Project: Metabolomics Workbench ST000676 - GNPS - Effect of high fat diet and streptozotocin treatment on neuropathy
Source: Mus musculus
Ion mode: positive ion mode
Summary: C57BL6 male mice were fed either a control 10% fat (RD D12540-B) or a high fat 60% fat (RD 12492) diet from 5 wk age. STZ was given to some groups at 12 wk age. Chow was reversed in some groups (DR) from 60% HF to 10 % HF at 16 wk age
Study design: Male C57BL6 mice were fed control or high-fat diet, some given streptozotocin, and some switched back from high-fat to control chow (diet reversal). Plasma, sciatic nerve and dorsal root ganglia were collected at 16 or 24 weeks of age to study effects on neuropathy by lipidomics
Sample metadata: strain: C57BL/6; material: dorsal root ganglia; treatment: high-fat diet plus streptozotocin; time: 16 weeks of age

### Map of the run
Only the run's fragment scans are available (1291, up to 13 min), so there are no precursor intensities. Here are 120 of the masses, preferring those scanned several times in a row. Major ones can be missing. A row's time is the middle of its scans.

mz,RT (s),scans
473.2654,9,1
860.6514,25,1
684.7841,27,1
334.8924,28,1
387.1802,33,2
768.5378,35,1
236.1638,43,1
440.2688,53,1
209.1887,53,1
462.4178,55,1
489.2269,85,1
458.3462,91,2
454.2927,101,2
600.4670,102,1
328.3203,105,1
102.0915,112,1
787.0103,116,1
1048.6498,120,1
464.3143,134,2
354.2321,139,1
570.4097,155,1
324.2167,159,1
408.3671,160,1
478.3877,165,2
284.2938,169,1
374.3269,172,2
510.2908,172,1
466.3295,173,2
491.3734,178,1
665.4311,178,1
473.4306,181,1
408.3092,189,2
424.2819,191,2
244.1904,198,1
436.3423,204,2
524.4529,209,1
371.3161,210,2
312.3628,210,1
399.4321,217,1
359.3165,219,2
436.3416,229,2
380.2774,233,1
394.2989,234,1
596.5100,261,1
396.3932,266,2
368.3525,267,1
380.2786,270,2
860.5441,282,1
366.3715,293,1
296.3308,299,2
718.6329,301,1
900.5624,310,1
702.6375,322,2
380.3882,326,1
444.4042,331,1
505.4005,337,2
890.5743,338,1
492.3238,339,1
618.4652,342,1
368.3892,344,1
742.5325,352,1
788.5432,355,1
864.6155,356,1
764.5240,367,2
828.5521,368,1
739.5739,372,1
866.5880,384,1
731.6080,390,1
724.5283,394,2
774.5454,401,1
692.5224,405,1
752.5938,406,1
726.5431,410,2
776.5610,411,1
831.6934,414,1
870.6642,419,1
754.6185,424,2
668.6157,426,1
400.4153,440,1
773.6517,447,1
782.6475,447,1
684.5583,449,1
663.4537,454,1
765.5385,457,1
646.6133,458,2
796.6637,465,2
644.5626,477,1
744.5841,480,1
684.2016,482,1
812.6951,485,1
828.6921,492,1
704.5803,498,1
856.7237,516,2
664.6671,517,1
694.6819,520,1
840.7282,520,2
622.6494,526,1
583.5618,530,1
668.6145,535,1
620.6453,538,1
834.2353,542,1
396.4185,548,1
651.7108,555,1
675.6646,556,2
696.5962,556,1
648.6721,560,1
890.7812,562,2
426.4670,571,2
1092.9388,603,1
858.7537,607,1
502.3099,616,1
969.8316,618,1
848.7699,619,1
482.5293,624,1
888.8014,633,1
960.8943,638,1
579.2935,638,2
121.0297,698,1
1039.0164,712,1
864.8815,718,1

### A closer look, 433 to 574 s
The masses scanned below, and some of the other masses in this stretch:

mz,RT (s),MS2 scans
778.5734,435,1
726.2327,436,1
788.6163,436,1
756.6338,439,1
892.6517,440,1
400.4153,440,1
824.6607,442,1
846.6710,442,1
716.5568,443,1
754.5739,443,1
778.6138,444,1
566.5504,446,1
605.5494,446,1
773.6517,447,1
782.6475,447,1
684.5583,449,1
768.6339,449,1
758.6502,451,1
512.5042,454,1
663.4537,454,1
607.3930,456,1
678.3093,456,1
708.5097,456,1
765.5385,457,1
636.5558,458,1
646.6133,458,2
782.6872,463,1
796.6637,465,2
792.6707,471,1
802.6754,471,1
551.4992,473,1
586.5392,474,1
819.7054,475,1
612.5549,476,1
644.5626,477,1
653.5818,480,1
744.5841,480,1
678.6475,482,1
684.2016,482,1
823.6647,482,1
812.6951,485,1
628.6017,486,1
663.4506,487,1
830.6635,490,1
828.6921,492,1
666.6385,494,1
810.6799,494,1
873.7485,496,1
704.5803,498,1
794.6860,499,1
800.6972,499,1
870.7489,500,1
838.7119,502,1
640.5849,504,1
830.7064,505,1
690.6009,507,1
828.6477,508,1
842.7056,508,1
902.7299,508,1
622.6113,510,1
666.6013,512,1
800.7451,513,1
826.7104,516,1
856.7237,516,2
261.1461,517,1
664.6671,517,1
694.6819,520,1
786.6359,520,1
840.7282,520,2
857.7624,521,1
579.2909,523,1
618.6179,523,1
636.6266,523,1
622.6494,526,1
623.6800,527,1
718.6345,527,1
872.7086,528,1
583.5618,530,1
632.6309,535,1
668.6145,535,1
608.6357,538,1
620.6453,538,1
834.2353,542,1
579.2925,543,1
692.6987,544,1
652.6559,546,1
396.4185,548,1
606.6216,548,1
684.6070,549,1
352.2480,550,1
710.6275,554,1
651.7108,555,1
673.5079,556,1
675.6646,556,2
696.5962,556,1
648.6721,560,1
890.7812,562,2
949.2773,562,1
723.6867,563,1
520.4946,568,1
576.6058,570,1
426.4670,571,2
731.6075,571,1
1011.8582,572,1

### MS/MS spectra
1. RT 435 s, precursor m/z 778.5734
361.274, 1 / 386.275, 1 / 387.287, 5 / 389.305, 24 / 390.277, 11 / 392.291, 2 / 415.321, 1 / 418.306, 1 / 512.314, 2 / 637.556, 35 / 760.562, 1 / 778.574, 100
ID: C45H81NO7P+; most likely C45H80NO7P as [M+H]+. No structure assigned. (p = 0.99).
Annotated peaks: 778.574 precursor | 637.556 C43H73O3+ | 512.314 C27H47NO6P+ | 392.291 C20H43NO4P+ | 389.305 C25H41O3+ | 387.287 C25H39O3+

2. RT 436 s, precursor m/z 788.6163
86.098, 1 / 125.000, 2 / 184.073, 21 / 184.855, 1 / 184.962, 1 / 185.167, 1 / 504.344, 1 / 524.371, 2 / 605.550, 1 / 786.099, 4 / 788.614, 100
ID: phosphatidylcholine; PC 36:1; C44H86NO8P; [M+H]+.
Annotated peaks: 788.614 precursor | 524.371 C26H55NO7P+ | 184.073 C5H15NO4P+ | 125.000 C2H6O4P+

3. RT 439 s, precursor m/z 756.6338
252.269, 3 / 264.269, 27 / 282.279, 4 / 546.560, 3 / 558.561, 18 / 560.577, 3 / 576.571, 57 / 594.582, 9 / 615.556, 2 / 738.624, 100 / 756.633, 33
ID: C44H86NO8+; most likely C44H85NO8 as [M+H]+. No structure assigned. (p = 0.98). Class: Sphingolipids.
Annotated peaks: 756.633 precursor | 738.624 C44H84NO7+ (H2O lost) | 594.582 C38H76NO3+ | 576.571 C38H74NO2+ | 558.561 C38H72NO+ | 282.279 C18H36NO+ | 264.269 C18H34N+

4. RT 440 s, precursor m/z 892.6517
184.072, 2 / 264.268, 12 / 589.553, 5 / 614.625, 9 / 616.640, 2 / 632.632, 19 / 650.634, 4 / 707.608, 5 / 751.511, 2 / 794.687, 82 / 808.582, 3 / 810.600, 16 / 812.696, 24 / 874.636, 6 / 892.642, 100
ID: C48H94NO11S+; most likely C48H93NO11S as [M+H]+. No structure assigned. (p = 0.97).
Annotated peaks: 812.696 C48H94NO8+ (SO3 lost) | 810.600 C47H86O8S+• | 794.687 C48H92NO7+ (H2O4S lost) | 632.632 C42H82NO2+ | 614.625 C42H80NO+ | 589.553 C39H73O3+ | 264.268 C18H34N+

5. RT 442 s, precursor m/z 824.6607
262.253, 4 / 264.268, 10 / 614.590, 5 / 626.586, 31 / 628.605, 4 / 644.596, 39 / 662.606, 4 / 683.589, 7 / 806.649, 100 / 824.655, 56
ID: C48H90NO9+; most likely C48H89NO9 as [M+H]+. No structure assigned. (p = 0.99). Class: Sphingolipids.
Annotated peaks: 824.655 precursor | 806.649 C48H88NO8+ (H2O lost) | 662.606 C42H80NO4+ | 644.596 C42H78NO3+ | 626.586 C42H76NO2+ | 614.590 C41H76NO2+ | 264.268 C18H34N+

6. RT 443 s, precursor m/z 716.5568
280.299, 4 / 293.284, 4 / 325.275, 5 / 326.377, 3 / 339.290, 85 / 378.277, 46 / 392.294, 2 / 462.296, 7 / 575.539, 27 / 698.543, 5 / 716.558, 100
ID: C40H79NO7P+; most likely C40H78NO7P as [M+H]+. No structure assigned. (p = 1.00).
Annotated peaks: 716.558 precursor | 698.543 C40H77NO6P+ (H2O lost) | 575.539 C38H71O3+ | 462.296 C23H45NO6P+ | 339.290 C21H39O3+ | 326.377 C22H48N+ | 325.275 C20H37O3+ | 293.284 C20H37O+ | 280.299 C19H38N+

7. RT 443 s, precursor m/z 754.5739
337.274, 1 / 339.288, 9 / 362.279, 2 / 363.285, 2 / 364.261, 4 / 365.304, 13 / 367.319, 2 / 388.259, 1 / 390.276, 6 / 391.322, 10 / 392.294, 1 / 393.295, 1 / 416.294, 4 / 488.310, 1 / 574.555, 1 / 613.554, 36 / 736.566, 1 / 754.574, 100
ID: Lipid PE O-38:4 (C43H80NO7P, [M+H]+); chains and positions are not fixed. (p = 0.99).
Annotated peaks: 754.574 precursor | 736.566 C43H79NO6P+ (H2O lost) | 613.554 C41H73O3+ | 416.294 C22H43NO4P+ | 367.319 C23H43O3+ | 365.304 C23H41O3+ | 362.279 C19H41NO3P+ | 339.288 C21H39O3+

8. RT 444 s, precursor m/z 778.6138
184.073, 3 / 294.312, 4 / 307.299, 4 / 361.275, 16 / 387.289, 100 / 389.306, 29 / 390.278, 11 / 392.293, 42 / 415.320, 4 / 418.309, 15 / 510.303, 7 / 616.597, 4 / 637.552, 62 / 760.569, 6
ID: Elutes with scan 3, and together they fit one molecule, C44H85NO8, as [M+H]+ there and [M+Na]+ here. Probably HexCer 38:1;O2, C44H85NO8, as [M+Na]+. Another ion of the same compound would help confirm this. (p = 0.80).
Annotated peaks: 616.597 C39H79NNaO2+ | 510.303 C25H45NNaO8+ | 389.306 C25H41O3+ | 361.275 C23H37O3+

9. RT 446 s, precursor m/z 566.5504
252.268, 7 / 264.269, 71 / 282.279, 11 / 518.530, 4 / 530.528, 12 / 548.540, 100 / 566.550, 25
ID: ceramide; Cer 18:1;O2/18:0; C36H71NO3; [M+H]+.
Annotated peaks: 566.550 precursor | 548.540 C36H70NO2+ (H2O lost) | 530.528 C36H68NO+ (2 H2O lost) | 282.279 C18H36NO+ | 264.269 C18H34N+ | 252.268 C17H34N+

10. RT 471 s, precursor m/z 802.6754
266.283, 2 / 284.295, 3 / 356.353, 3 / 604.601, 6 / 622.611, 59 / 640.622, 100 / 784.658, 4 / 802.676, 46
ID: Probably HexCer 40:0;O3, C46H91NO9, as [M+H]+. (p = 0.80).
Annotated peaks: 802.676 precursor | 640.622 C40H82NO4+ | 622.611 C40H80NO3+ | 604.601 C40H78NO2+

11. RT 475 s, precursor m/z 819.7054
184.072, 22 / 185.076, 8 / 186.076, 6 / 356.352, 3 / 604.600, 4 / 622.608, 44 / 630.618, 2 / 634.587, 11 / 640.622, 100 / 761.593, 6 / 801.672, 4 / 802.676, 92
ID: Elutes with scan 10, and together they fit one molecule, C46H91NO9, as [M+H]+ there and [M+NH4]+ here. So this ion is probably C46H95N2O9+.
Annotated peaks: 802.676 C46H92NO9+ (NH3 lost) | 640.622 C40H82NO4+ | 622.608 C40H80NO3+

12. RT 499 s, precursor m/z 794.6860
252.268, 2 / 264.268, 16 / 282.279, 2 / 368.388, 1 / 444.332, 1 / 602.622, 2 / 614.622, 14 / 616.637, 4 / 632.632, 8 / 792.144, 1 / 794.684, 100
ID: C48H92NO7+; most likely C48H93NO8 as [M+H-H2O]+. No structure assigned. (p = 0.99).
Annotated peaks: 794.684 precursor | 632.632 C42H82NO2+ | 616.637 C42H82NO+ | 614.622 C42H80NO+ | 602.622 C41H80NO+ | 444.332 C24H46NO6+ | 368.388 C24H50NO+ | 282.279 C18H36NO+ | 264.268 C18H34N+ | 252.268 C17H34N+

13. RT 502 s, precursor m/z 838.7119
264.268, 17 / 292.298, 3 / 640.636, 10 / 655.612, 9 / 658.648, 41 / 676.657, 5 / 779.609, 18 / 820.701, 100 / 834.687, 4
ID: C50H96NO8+; most likely C50H95NO8 as [M+H]+. No structure assigned. (p = 0.99).
Annotated peaks: 820.701 C50H94NO7+ (H2O lost) | 676.657 C44H86NO3+ | 658.648 C44H84NO2+ | 640.636 C44H82NO+ | 264.268 C18H34N+

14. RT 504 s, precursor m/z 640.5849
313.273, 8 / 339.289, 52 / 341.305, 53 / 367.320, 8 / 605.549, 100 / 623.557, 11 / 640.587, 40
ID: Level 3: DG 18:0_18:1 | C39H74O5 | [M+NH4]+. Double-bond positions are not determined.
Annotated peaks: 640.587 precursor | 623.557 C39H75O5+ (NH3 lost) | 605.549 C39H73O4+ (H2O + NH3 lost) | 367.320 C23H43O3+ | 341.305 C21H41O3+ | 339.289 C21H39O3+ | 313.273 C19H37O3+

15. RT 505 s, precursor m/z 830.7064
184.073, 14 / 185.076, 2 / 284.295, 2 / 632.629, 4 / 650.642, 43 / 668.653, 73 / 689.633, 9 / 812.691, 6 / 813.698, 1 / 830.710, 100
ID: C48H96NO9+; most likely C48H95NO9 as [M+H]+. No structure assigned. (p = 0.95).
Annotated peaks: 830.710 precursor | 812.691 C48H94NO8+ (H2O lost) | 668.653 C42H86NO4+ | 650.642 C42H84NO3+ | 632.629 C42H82NO2+

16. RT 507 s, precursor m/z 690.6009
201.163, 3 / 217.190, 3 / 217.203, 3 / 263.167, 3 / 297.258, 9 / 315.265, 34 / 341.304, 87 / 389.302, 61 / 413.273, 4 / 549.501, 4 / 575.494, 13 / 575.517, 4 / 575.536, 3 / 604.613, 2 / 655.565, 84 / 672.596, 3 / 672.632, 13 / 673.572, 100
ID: The fragments point to diacylglycerol: DG 18:0_22:4, C43H76O5, [M+NH4]+.
Annotated peaks: 673.572 C43H77O5+ (NH3 lost) | 655.565 C43H75O4+ (H2O + NH3 lost) | 575.517 C41H67O+ | 341.304 C21H41O3+ | 297.258 C22H33+

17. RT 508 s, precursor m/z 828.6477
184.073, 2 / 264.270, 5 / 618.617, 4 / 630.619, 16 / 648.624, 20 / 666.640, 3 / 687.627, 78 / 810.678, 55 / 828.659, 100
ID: phosphatidylethanolamine; PE 42:2; C47H90NO8P; [M+H]+.
Annotated peaks: 687.627 C45H83O4+ | 648.624 C42H82NO3+ | 630.619 C42H80NO2+ | 618.617 C41H80NO2+

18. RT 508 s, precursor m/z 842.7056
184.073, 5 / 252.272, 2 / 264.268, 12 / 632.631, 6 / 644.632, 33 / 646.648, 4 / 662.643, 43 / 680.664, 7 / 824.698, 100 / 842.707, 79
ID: C49H96NO9+; most likely C49H95NO9 as [M+H]+. No structure assigned. (p = 0.99).
Annotated peaks: 842.707 precursor | 824.698 C49H94NO8+ (H2O lost) | 662.643 C43H84NO3+ | 644.632 C43H82NO2+ | 632.631 C42H82NO2+ | 264.268 C18H34N+

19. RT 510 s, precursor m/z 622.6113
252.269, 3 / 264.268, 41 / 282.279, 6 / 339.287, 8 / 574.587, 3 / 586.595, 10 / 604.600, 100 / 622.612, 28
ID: Cer 18:1;O2/22:0, C40H79NO3, [M+H]+; ceramide by its class-specific fragments.
Annotated peaks: 622.612 precursor | 604.600 C40H78NO2+ (H2O lost) | 339.287 C21H39O3+ | 282.279 C18H36NO+ | 264.268 C18H34N+

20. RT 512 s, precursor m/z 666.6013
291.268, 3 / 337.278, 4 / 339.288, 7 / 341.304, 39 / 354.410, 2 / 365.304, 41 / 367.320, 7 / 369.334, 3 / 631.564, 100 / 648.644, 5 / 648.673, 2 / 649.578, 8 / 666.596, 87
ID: Level 3: DG 18:0_20:2 | C41H76O5 | [M+NH4]+. Chain lengths come from the fragments; sn-positions and double-bond positions are open.
Annotated peaks: 666.596 precursor | 649.578 C41H77O5+ (NH3 lost) | 631.564 C41H75O4+ (H2O + NH3 lost) | 367.320 C23H43O3+ | 365.304 C23H41O3+ | 341.304 C21H41O3+ | 339.288 C21H39O3+

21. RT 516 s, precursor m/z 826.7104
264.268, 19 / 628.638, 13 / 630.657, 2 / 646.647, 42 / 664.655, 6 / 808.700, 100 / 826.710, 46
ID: C49H96NO8+; most likely C49H95NO8 as [M+H]+. No structure assigned. (p = 0.99).
Annotated peaks: 826.710 precursor | 808.700 C49H94NO7+ (H2O lost) | 646.647 C43H84NO2+ | 628.638 C43H82NO+ | 264.268 C18H34N+

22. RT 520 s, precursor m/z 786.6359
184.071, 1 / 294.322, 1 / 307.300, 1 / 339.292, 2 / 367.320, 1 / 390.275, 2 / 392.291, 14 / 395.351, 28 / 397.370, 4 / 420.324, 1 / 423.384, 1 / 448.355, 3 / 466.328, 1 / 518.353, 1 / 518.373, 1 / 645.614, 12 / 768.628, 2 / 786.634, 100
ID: C45H89NO7P+; most likely C45H88NO7P as [M+H]+. No structure assigned. (p = 1.00).
Annotated peaks: 786.634 precursor | 768.628 C45H87NO6P+ (H2O lost) | 645.614 C43H81O3+ | 448.355 C24H51NO4P+ | 397.370 C28H47N+• | 395.351 C25H47O3+ | 392.291 C20H43NO4P+ | 390.275 C20H41NO4P+ | 307.300 C21H39O+

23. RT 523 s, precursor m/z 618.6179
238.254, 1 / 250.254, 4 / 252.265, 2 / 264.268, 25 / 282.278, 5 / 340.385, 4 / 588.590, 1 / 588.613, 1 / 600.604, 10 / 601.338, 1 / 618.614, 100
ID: The ion is C41H80NO2+. (p = 1.00).
Annotated peaks: 618.614 precursor | 600.604 C41H78NO+ (H2O lost) | 282.278 C18H36NO+ | 264.268 C18H34N+ | 250.254 C17H32N+

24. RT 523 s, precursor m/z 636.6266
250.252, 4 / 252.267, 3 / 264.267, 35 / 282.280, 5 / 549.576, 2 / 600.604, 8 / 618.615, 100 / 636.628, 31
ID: Level 3: Cer 18:1;O2/23:0 | C41H81NO3 | [M+H]+.
Annotated peaks: 636.628 precursor | 618.615 C41H80NO2+ (H2O lost) | 600.604 C41H78NO+ (2 H2O lost) | 282.280 C18H36NO+ | 264.267 C18H34N+ | 250.252 C17H32N+

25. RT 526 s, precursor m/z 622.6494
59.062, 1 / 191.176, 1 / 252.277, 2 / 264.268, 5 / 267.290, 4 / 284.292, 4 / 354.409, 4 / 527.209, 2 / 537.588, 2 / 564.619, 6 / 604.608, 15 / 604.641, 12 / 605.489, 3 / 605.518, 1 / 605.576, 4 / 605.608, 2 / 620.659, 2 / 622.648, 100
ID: Best ion formula, uncertain: C41H84NO2+.

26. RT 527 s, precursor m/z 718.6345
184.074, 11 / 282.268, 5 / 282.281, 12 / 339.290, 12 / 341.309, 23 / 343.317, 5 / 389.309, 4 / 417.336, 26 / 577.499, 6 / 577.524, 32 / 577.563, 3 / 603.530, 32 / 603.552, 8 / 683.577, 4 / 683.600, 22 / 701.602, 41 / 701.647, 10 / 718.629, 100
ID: The ion is C45H84NO5+. (p = 0.92). Class: Glycerolipids.
Annotated peaks: 718.629 precursor | 701.602 C45H81O5+ (NH3 lost) | 683.600 C45H79O4+ (H2O + NH3 lost) | 603.552 C43H71O+ | 417.336 C27H45O3+ | 341.309 C24H39N+• | 339.290 C21H39O3+

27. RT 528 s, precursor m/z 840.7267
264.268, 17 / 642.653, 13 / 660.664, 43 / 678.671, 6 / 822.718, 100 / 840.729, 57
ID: C50H98NO8+; most likely C50H97NO8 as [M+H]+. No structure assigned. (p = 0.99).
Annotated peaks: 840.729 precursor | 822.718 C50H96NO7+ (H2O lost) | 678.671 C44H88NO3+ | 660.664 C44H86NO2+ | 642.653 C44H84NO+ | 264.268 C18H34N+

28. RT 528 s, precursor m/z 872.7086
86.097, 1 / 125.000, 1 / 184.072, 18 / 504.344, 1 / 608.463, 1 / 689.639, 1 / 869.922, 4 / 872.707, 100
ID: phosphatidylcholine; PC 42:1; C50H98NO8P; [M+H]+.
Annotated peaks: 872.707 precursor | 608.463 C32H67NO7P+ | 184.072 C5H15NO4P+ | 125.000 C2H6O4P+

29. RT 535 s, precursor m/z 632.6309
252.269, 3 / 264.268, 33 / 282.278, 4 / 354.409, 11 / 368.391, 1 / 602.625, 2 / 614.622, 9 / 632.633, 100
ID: The ion is C42H82NO2+. (p = 1.00).
Annotated peaks: 632.633 precursor | 614.622 C42H80NO+ (H2O lost) | 602.625 C41H80NO+ (CH2O lost) | 354.409 C24H52N+ | 282.278 C18H36NO+ | 264.268 C18H34N+ | 252.269 C17H34N+

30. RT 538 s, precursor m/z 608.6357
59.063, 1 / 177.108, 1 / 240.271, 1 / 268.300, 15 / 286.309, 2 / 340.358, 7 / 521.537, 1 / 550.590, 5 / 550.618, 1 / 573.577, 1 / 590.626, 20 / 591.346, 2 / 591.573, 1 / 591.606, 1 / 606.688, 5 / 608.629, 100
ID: C40H82NO2+; most likely C40H81NO2 as [M+H]+. No structure assigned. (p = 0.97). Class: Fatty Acyls.
Annotated peaks: 608.629 precursor | 591.606 C40H79O2+ (NH3 lost) | 590.626 C40H80NO+ (H2O lost) | 550.590 C37H76NO+ (C3H6O lost) | 340.358 C22H46NO+ | 286.309 C18H40NO+ | 268.300 C18H38N+

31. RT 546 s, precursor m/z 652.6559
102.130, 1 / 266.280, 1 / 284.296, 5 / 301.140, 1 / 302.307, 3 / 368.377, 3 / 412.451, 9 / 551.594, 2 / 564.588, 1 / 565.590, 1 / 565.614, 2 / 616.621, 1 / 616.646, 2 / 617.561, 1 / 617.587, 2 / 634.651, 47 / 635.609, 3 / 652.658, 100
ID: Lipid Cer 42:0;O2 (C42H85NO3, [M+H]+); chains and positions are not fixed. (p = 0.94).
Annotated peaks: 652.658 precursor | 634.651 C42H84NO2+ (H2O lost) | 412.451 C27H58NO+ | 284.296 C18H38NO+

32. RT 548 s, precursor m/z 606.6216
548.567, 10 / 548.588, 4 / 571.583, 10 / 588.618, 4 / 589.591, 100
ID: The ion is C40H80NO2+. (p = 0.97).
Annotated peaks: 589.591 C40H77O2+ (NH3 lost) | 571.583 C40H75O+ (H2O + NH3 lost)

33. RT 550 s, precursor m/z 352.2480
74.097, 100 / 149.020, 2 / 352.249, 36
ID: The ion is C20H34NO4+. (p = 0.95).
Annotated peaks: 352.249 precursor | 74.097 C4H12N+

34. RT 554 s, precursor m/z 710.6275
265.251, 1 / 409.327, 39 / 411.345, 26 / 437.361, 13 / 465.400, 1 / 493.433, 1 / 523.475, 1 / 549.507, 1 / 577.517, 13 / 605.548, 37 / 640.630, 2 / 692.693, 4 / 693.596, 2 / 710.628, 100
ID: triacylglycerol; TG 40:1; C43H80O6; [M+NH4]+.
Annotated peaks: 710.628 precursor | 605.548 C39H73O4+ | 577.517 C37H69O4+ | 437.361 C27H49O4+ | 411.345 C25H47O4+

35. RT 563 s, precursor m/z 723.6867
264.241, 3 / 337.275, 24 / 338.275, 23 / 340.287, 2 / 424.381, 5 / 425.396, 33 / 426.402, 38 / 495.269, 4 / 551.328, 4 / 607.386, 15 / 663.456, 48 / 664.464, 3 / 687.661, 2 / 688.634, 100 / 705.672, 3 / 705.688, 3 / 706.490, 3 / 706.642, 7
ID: Best ion formula, uncertain: C46H91O5+.

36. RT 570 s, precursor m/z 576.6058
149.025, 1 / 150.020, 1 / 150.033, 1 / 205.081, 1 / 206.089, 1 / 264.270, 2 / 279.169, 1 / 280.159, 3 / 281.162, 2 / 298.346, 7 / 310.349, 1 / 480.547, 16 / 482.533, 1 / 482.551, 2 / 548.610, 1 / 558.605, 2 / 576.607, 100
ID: Ranked ion formulas (unconfirmed): C39H78NO+ 0.45.

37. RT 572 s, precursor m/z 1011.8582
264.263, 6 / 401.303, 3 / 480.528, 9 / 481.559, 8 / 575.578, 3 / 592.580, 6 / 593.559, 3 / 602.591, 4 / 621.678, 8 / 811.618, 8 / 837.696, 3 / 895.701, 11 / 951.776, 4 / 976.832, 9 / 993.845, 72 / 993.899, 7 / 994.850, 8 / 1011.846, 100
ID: Best ion formula, uncertain: C60H116NO10+. What was isolated is the M+1 isotope of that ion.

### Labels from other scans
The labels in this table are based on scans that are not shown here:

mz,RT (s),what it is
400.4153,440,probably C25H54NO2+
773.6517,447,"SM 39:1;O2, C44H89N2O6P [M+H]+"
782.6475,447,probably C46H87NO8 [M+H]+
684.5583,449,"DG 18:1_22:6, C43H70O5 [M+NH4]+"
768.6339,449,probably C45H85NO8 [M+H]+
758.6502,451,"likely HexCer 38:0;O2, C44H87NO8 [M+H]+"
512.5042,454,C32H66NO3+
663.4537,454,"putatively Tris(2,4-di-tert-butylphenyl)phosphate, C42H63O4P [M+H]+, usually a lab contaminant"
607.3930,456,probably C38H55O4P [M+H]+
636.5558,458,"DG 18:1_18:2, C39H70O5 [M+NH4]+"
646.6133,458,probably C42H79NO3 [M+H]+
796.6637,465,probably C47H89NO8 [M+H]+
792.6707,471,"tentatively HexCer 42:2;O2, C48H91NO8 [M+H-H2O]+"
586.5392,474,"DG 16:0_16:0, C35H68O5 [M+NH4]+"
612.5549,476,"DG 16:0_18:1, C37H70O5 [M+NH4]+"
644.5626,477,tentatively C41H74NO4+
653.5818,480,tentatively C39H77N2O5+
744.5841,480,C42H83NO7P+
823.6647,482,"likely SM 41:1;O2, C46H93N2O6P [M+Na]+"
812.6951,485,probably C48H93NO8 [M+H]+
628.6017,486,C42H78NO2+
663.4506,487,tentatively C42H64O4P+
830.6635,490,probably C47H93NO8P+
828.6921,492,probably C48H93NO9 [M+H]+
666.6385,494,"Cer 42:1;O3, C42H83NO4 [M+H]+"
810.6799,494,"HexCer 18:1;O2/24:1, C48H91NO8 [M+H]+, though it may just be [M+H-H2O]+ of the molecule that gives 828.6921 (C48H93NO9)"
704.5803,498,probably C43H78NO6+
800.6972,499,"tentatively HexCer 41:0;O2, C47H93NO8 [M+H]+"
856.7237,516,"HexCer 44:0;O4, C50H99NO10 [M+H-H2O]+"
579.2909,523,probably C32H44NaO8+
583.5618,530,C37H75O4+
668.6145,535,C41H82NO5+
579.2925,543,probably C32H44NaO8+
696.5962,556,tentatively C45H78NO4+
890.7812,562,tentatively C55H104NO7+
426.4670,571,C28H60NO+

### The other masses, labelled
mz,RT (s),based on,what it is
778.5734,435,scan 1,probably C45H80NO7P [M+H]+
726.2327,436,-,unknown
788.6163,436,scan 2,"PC 36:1, C44H86NO8P [M+H]+"
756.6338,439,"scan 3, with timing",probably [M+H]+ of the molecule that gives 778.6138 (likely HexCer 38:1;O2)
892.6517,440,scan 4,probably C48H93NO11S [M+H]+
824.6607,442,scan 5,probably C48H89NO9 [M+H]+
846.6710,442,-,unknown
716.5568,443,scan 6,probably C40H78NO7P [M+H]+
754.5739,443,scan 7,"PE O-38:4, C43H80NO7P [M+H]+"
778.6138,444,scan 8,"likely HexCer 38:1;O2, C44H85NO8 [M+Na]+"
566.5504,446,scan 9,"Cer 18:1;O2/18:0, C36H71NO3 [M+H]+"
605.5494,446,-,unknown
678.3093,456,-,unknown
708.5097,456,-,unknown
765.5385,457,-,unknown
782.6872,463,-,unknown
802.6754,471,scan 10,"likely HexCer 40:0;O3, C46H91NO9 [M+H]+"
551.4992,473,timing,probably [M+H-H2O]+ of the molecule that gives 586.5392 (DG 16:0_16:0)
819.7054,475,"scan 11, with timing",probably [M+NH4]+ of the molecule that gives 802.6754 (likely HexCer 40:0;O3)
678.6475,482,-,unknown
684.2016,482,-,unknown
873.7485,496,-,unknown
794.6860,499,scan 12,probably C48H93NO8 [M+H-H2O]+
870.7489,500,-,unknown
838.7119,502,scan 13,probably C50H95NO8 [M+H]+
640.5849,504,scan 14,"DG 18:0_18:1, C39H74O5 [M+NH4]+"
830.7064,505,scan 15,probably C48H95NO9 [M+H]+
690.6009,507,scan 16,"DG 18:0_22:4, C43H76O5 [M+NH4]+"
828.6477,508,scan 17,"PE 42:2, C47H90NO8P [M+H]+"
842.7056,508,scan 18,probably C49H95NO9 [M+H]+
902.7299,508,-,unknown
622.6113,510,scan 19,"Cer 18:1;O2/22:0, C40H79NO3 [M+H]+"
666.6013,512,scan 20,"DG 18:0_20:2, C41H76O5 [M+NH4]+"
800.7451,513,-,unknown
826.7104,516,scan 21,probably C49H95NO8 [M+H]+
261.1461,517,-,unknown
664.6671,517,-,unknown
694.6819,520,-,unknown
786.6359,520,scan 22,probably C45H88NO7P [M+H]+
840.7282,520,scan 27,probably C50H97NO8 [M+H]+
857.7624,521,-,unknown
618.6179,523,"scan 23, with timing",probably [M+H-H2O]+ of the molecule that gives 636.6266 (Cer 18:1;O2/23:0)
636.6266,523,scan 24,"Cer 18:1;O2/23:0, C41H81NO3 [M+H]+"
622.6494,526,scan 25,tentatively C41H84NO2+
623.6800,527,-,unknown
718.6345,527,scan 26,C45H84NO5+
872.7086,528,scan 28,"PC 42:1, C50H98NO8P [M+H]+"
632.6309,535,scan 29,C42H82NO2+
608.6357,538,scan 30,probably C40H81NO2 [M+H]+
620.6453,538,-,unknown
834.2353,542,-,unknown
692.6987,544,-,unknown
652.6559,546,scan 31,"Cer 42:0;O2, C42H85NO3 [M+H]+"
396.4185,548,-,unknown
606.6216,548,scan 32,C40H80NO2+
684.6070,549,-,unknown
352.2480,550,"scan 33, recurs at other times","C20H34NO4+ (perhaps background, or a peak's tail)"
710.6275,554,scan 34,"TG 40:1, C43H80O6 [M+NH4]+"
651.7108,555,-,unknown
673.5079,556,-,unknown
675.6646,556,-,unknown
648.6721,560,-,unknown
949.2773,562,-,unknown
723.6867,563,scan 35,tentatively C46H91O5+
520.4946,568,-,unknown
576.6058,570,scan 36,unknown
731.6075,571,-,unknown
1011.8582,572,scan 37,perhaps an isotope peak of C60H116NO10+

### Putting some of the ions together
- At 444 s, 2 masses probably come from one molecule, likely HexCer 38:1;O2 (C44H85NO8): 778.6138 [M+Na]+ and 756.6338 [M+H]+.
- At 471 s, 2 masses probably come from one molecule, likely HexCer 40:0;O3 (C46H91NO9): 802.6754 [M+H]+ and 819.7054 [M+NH4]+.
- At 474 s, 2 masses probably come from one molecule, DG 16:0_16:0 (C35H68O5): 586.5392 [M+NH4]+ and 551.4992 [M+H-H2O]+.
- At 523 s, 2 masses probably come from one molecule, Cer 18:1;O2/23:0 (C41H81NO3): 636.6266 [M+H]+ and 618.6179 [M+H-H2O]+.